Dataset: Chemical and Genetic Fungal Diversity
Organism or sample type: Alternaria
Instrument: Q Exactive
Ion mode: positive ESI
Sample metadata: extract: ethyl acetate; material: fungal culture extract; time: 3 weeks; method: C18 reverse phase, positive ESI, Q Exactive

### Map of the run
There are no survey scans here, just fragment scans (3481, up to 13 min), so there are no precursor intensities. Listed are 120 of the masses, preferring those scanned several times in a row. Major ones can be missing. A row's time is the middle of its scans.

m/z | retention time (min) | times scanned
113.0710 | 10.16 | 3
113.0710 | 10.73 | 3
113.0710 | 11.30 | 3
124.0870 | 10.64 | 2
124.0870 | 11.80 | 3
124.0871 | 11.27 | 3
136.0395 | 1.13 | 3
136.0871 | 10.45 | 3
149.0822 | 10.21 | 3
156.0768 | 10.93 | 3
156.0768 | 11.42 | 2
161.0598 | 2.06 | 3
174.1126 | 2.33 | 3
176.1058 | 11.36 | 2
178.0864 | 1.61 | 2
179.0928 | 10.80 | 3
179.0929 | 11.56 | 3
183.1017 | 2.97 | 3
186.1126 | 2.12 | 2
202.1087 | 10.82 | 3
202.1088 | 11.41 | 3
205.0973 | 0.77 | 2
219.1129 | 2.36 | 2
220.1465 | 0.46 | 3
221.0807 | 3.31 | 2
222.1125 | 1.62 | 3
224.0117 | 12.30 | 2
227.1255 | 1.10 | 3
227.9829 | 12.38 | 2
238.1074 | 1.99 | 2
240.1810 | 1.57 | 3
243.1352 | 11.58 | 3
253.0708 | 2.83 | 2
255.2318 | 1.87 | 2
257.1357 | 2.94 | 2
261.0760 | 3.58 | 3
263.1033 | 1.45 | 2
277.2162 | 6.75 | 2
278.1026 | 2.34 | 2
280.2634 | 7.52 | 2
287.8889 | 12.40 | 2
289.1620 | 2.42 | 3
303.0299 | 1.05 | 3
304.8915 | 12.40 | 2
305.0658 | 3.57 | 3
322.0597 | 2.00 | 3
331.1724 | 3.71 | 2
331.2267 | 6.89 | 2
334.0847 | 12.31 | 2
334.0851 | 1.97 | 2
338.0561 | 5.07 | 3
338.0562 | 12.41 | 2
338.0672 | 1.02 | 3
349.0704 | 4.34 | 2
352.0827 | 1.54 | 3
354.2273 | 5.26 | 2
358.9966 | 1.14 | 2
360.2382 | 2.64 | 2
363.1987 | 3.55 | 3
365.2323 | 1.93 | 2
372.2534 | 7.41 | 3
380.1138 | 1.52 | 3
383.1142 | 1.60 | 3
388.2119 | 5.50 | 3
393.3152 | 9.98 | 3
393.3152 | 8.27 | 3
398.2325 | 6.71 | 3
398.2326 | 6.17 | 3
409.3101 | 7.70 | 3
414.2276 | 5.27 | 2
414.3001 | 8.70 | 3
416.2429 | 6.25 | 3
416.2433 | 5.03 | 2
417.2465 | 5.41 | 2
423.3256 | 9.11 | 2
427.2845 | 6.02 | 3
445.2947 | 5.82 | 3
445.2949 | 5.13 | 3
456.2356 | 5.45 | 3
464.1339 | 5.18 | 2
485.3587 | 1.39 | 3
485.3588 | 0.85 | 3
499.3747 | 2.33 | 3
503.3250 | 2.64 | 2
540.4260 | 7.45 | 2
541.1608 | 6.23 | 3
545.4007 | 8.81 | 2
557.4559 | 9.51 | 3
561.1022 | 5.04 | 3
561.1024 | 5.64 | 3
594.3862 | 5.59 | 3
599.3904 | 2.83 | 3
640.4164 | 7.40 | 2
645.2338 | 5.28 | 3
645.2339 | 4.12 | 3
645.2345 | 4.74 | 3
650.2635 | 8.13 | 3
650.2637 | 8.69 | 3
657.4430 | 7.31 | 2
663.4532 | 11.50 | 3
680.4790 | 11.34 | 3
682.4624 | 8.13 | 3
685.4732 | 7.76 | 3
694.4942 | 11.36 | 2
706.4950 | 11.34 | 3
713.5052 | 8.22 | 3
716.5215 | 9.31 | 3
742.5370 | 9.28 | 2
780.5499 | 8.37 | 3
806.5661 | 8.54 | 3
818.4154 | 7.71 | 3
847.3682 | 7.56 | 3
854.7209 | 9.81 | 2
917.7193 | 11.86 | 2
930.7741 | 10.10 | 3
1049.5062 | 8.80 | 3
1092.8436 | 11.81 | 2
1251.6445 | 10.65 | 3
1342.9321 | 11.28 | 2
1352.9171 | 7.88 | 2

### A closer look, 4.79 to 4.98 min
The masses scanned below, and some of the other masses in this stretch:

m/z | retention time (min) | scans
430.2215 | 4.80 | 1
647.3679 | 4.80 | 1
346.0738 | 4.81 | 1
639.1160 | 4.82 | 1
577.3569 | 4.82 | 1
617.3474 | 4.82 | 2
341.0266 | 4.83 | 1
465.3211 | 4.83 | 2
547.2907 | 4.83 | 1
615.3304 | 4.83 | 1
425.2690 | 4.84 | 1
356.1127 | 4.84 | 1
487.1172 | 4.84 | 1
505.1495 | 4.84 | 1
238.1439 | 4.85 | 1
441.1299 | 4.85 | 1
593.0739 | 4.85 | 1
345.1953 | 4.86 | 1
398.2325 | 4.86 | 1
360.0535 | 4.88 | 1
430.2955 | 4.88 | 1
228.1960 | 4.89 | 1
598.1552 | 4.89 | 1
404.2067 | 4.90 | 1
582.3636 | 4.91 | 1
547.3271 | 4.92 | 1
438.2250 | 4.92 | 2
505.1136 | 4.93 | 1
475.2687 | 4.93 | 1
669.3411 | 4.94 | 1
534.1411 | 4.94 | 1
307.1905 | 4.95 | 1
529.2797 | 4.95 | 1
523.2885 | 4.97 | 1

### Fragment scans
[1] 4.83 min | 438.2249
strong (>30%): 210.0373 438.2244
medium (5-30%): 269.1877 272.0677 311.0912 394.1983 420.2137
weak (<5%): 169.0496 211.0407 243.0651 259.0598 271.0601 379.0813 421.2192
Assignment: Likely formula C24H33NO5 ([M+Na]+, ion C24H33NNaO5+). A better scan would help confirm this. Confidence 0.87.
Annotated peaks: 169.0496 C8H9O4+; 210.0373 C7H9NNaO5+; 243.0651 C14H11O4+; 259.0598 C14H11O5+; 269.1877 C17H26NaO+; 271.0601 C15H11O5+; 272.0677 C15H12O5+•; 394.1983 C22H29NNaO4+ (loss of C2H4O); 420.2137 C24H31NNaO4+ (loss of H2O); 438.2244 C24H33NNaO5+ (precursor)

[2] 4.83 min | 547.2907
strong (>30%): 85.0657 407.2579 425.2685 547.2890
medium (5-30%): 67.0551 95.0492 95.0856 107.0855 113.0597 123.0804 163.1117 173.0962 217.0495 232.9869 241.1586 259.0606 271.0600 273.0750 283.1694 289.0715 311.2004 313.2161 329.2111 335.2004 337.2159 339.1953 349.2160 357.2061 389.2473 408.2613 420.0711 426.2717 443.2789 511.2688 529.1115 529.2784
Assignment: Tentative composition C30H43O9+. Confidence 0.59.
Annotated peaks: 67.0551 C5H7+; 85.0657 C5H9O+; 95.0492 C6H7O+; 95.0856 C7H11+; 107.0855 C8H11+; 113.0597 C6H9O2+; 123.0804 C8H11O+; 163.1117 C11H15O+; 173.0962 C12H13O+; 217.0495 C12H9O4+; 241.1586 C17H21O+; 259.0606 C14H11O5+; 271.0600 C15H11O5+; 273.0750 C15H13O5+; 283.1694 C19H23O2+; 289.0715 C15H13O6+; 311.2004 C21H27O2+; 313.2161 C21H29O2+; 329.2111 C21H29O3+; 335.2004 C23H27O2+; 337.2159 C23H29O2+; 339.1953 C22H27O3+; 349.2160 C24H29O2+; 357.2061 C22H29O4+; 389.2473 C27H33O2+; 407.2579 C27H35O3+; 425.2685 C27H37O4+; 443.2789 C27H39O5+; 511.2688 C30H39O7+ (loss of 2 H2O); 529.2784 C30H41O8+ (loss of H2O); 547.2890 C30H43O9+ (precursor)

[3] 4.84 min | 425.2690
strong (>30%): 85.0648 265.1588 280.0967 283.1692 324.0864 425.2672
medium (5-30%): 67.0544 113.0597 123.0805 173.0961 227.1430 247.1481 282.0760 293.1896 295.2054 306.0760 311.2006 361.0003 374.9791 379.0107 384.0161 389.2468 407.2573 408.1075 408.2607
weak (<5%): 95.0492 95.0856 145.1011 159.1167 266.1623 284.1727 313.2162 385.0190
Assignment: Tentative composition C27H37O4+. Some main peaks are unassigned, so the spectrum may be mixed.

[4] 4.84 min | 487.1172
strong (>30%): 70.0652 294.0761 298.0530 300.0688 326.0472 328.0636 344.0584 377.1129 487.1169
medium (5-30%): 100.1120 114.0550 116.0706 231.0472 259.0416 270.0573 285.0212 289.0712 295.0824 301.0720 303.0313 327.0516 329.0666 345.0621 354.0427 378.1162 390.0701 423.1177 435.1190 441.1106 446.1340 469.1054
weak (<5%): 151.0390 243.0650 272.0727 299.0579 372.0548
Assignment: Likely iron adduct ion: FeC16H33NO10S+. Confidence 0.54.

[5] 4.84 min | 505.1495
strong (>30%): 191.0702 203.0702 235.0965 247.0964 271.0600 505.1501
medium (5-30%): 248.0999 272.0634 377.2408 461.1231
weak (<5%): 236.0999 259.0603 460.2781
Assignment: Tentative composition C28H25O9+. Confidence 0.51.
Annotated peaks: 191.0702 C11H11O3+; 203.0702 C12H11O3+; 235.0965 C13H15O4+; 247.0964 C14H15O4+; 259.0603 C14H11O5+; 271.0600 C15H11O5+; 461.1231 C26H21O8+ (loss of C2H4O); 505.1501 C28H25O9+ (precursor)

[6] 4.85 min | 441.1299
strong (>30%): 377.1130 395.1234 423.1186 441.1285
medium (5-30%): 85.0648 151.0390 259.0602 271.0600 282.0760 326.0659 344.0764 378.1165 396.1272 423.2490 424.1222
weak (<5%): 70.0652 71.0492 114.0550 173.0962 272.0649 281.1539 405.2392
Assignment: Likely formula C22H20N2O8 ([M+H]+, ion C22H21N2O8+). Confidence 0.77.
Annotated peaks: 70.0652 C4H8N+; 71.0492 C4H7O+; 85.0648 C5H9O+; 114.0550 C5H8NO2+; 151.0390 C8H7O3+; 173.0962 C12H13O+; 259.0602 C14H11O5+; 271.0600 C15H11O5+; 281.1539 C19H21O2+; 282.0760 C16H12NO4+; 326.0659 C17H12NO6+; 344.0764 C17H14NO7+ (loss of C5H7NO); 377.1130 C21H17N2O5+ (loss of CH2O2 + H2O); 395.1234 C21H19N2O6+ (loss of CH2O2); 423.1186 C22H19N2O7+ (loss of H2O); 441.1285 C22H21N2O8+ (precursor)

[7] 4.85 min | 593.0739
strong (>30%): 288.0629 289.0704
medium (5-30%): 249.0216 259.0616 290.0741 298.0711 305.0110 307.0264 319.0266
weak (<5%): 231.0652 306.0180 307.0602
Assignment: Formula candidates: C21H25N2O14S2+ 0.10.

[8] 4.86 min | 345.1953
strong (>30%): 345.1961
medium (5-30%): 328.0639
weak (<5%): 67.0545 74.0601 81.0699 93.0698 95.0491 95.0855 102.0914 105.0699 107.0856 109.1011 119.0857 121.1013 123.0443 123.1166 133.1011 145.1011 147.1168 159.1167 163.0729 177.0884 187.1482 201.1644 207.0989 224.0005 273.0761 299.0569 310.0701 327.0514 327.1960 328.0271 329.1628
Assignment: By mass alone: 159.1167 C12H15+, 147.1168 C11H15+, 145.1011 C11H13+, 133.1011 C10H13+, 123.0443 C7H7O2+, 121.1013 C9H13+, 119.0857 C9H11+, 109.1011 C8H13+, 107.0856 C8H11+, 105.0699 C8H9+, 102.0914 C5H12NO+, 95.0855 C7H11+, 95.0491 C6H7O+, 93.0698 C7H9+, 81.0699 C6H9+.

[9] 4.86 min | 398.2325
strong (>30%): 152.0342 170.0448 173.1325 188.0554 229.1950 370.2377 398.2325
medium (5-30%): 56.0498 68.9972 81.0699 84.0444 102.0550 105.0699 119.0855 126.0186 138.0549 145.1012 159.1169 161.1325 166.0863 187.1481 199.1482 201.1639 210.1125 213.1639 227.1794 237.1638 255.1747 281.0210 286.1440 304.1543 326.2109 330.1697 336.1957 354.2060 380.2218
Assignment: Likely formula C24H31NO4 ([M+H]+, ion C24H32NO4+). Confidence 0.92. Class: Pyrrolines.
Ranked candidates for C24H31NO4 [M+H]+: Altercrasin E, CC=CC1C=C2C=CC3CC(C)CCC3C2(C)C(=O)C12C(=O)NC(C(C)O)C2=O (0.15); CC=CC=CC1C=CC2CC(C)C=CC2C1(C)C(O)=C1C(=O)NC(C(C)O)C1=O (in silico) (0.10); not listed (0.75)
Annotated peaks: 56.0498 C3H6N+; 68.9972 C3HO2+; 81.0699 C6H9+; 84.0444 C4H6NO+; 102.0550 C4H8NO2+; 105.0699 C8H9+; 119.0855 C9H11+; 126.0186 C5H4NO3+; 138.0549 C7H8NO2+; 145.1012 C11H13+; 152.0342 C7H6NO3+; 159.1169 C12H15+; 161.1325 C12H17+; 166.0863 C9H12NO2+; 170.0448 C7H8NO4+; 173.1325 C13H17+; 187.1481 C14H19+; 199.1482 C15H19+; 201.1639 C15H21+; 210.1125 C11H16NO3+; 213.1639 C16H21+; 227.1794 C17H23+; 229.1950 C17H25+; 237.1638 C18H21+; 255.1747 C18H23O+; 286.1440 C17H20NO3+; 304.1543 C17H22NO4+ (loss of C7H10); 326.2109 C21H28NO2+ (loss of C3H4O2); 330.1697 C19H24NO4+ (loss of C5H8); 336.1957 C22H26NO2+ (loss of C2H6O2); 354.2060 C22H28NO3+ (loss of C2H4O); 370.2377 C23H32NO3+ (loss of CO); 380.2218 C24H30NO3+ (loss of H2O); 398.2325 C24H32NO4+ (precursor)

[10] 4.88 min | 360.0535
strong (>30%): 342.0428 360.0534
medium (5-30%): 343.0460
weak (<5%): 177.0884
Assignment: Likely formula C17H13NO6S ([M+H]+, ion C17H14NO6S+). Confidence 0.74.
Annotated peaks: 342.0428 C17H12NO5S+ (loss of H2O); 360.0534 C17H14NO6S+ (precursor)

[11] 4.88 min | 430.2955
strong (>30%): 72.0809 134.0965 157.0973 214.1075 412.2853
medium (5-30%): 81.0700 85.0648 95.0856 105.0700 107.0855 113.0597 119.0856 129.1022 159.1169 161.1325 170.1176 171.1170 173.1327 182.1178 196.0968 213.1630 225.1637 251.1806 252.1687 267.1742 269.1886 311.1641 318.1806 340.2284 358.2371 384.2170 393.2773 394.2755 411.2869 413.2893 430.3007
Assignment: Tentative composition C26H40NO4+. Confidence 0.63.
Ranked candidates for C26H39NO4 [M+H]+: CCC(C)c1c(O)c(C(=O)C2C3C(C)CC(C)CC3C=CC2C2(C)OC2C)c(O)n1C (0.18); not listed (0.82)
Annotated peaks: 72.0809 C4H10N+; 81.0700 C6H9+; 85.0648 C5H9O+; 95.0856 C7H11+; 105.0700 C8H9+; 107.0855 C8H11+; 113.0597 C6H9O2+; 119.0856 C9H11+; 134.0965 C9H12N+; 159.1169 C12H15+; 161.1325 C12H17+; 170.1176 C9H16NO2+; 171.1170 C13H15+; 173.1327 C13H17+; 182.1178 C10H16NO2+; 196.0968 C10H14NO3+; 213.1630 C16H21+; 214.1075 C10H16NO4+; 225.1637 C17H21+; 267.1742 C19H23O+; 340.2284 C22H30NO2+ (loss of C4H10O2); 358.2371 C22H32NO3+ (loss of C4H8O); 394.2755 C26H36NO2+ (loss of 2 H2O); 412.2853 C26H38NO3+ (loss of H2O)

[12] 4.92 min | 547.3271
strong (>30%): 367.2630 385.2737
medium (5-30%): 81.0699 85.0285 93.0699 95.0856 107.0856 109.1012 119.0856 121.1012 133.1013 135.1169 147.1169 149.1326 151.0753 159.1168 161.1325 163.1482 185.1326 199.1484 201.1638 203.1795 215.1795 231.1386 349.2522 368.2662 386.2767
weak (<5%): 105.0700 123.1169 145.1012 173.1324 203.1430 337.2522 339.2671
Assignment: Likely formula C31H46O8 ([M+H]+, ion C31H47O8+). Confidence 0.85.
Annotated peaks: 81.0699 C6H9+; 85.0285 C4H5O2+; 93.0699 C7H9+; 95.0856 C7H11+; 105.0700 C8H9+; 107.0856 C8H11+; 109.1012 C8H13+; 119.0856 C9H11+; 121.1012 C9H13+; 123.1169 C9H15+; 133.1013 C10H13+; 135.1169 C10H15+; 145.1012 C11H13+; 147.1169 C11H15+; 149.1326 C11H17+; 151.0753 C9H11O2+; 159.1168 C12H15+; 161.1325 C12H17+; 163.1482 C12H19+; 173.1324 C13H17+; 185.1326 C14H17+; 199.1484 C15H19+; 201.1638 C15H21+; 203.1430 C14H19O+; 203.1795 C15H23+; 215.1795 C16H23+; 231.1386 C15H19O2+; 337.2522 C24H33O+; 339.2671 C24H35O+; 349.2522 C25H33O+; 367.2630 C25H35O2+; 385.2737 C25H37O3+

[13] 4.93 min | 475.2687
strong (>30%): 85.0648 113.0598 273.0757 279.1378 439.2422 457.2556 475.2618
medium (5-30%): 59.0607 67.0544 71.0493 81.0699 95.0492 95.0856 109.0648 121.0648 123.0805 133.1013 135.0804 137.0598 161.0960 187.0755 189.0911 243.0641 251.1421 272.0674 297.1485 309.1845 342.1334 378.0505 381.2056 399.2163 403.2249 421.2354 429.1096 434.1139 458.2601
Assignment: Ion formula C27H39O7+; adduct and structure open.

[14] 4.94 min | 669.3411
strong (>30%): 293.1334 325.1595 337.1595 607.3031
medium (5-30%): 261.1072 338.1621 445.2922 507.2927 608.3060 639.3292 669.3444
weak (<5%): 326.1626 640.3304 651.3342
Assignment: Losses from the precursor: CH2O to 639.3292. Formula candidates: C33H53N2O10S+ 0.32.

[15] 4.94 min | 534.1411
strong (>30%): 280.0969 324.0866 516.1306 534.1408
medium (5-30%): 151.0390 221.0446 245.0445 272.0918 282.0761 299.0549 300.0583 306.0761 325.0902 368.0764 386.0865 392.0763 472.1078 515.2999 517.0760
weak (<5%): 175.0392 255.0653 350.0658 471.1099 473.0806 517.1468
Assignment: Likely formula C28H23NO10 ([M+H]+, ion C28H24NO10+). Confidence 0.81.
Annotated peaks: 151.0390 C8H7O3+; 175.0392 C10H7O3+; 221.0446 C11H9O5+; 245.0445 C13H9O5+; 255.0653 C15H11O4+; 272.0918 C15H14NO4+; 280.0969 C17H14NO3+; 282.0761 C16H12NO4+; 299.0549 C16H11O6+; 306.0761 C18H12NO4+; 324.0866 C18H14NO5+; 350.0658 C19H12NO6+; 368.0764 C19H14NO7+; 386.0865 C19H16NO8+; 392.0763 C21H14NO7+; 516.1306 C28H22NO9+ (loss of H2O); 534.1408 C28H24NO10+ (precursor)

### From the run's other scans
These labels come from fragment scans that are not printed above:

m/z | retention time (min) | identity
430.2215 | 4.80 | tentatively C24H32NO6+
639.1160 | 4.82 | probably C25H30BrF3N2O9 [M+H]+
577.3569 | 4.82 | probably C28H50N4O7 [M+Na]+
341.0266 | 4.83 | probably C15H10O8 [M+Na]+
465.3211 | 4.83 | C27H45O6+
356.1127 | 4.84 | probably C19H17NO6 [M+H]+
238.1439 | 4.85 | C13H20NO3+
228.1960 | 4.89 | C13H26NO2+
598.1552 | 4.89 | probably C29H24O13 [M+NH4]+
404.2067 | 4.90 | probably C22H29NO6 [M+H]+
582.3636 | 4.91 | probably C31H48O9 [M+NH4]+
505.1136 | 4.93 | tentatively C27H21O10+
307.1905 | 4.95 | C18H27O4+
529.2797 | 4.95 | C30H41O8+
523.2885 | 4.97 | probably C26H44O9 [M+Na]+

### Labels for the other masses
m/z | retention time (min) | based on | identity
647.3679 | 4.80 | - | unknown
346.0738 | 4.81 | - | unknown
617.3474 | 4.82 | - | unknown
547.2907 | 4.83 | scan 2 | tentatively C30H43O9+
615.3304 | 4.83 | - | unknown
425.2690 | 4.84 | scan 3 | tentatively C27H37O4+ (the spectrum may be mixed)
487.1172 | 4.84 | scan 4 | probably an iron adduct ion
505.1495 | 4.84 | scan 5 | tentatively C28H25O9+
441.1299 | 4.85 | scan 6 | probably C22H20N2O8 [M+H]+
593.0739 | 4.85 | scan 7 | unknown
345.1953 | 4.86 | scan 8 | unknown
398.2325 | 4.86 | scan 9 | probably C24H31NO4 [M+H]+
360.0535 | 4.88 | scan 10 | probably C17H13NO6S [M+H]+
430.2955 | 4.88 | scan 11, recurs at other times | tentatively C26H40NO4+ (perhaps background, or a peak's tail)
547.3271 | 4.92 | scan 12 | probably C31H46O8 [M+H]+
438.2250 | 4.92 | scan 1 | probably C24H33NO5 [M+Na]+
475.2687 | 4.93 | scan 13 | probably C27H39O7+
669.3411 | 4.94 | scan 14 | unknown
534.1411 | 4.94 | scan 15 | probably C28H23NO10 [M+H]+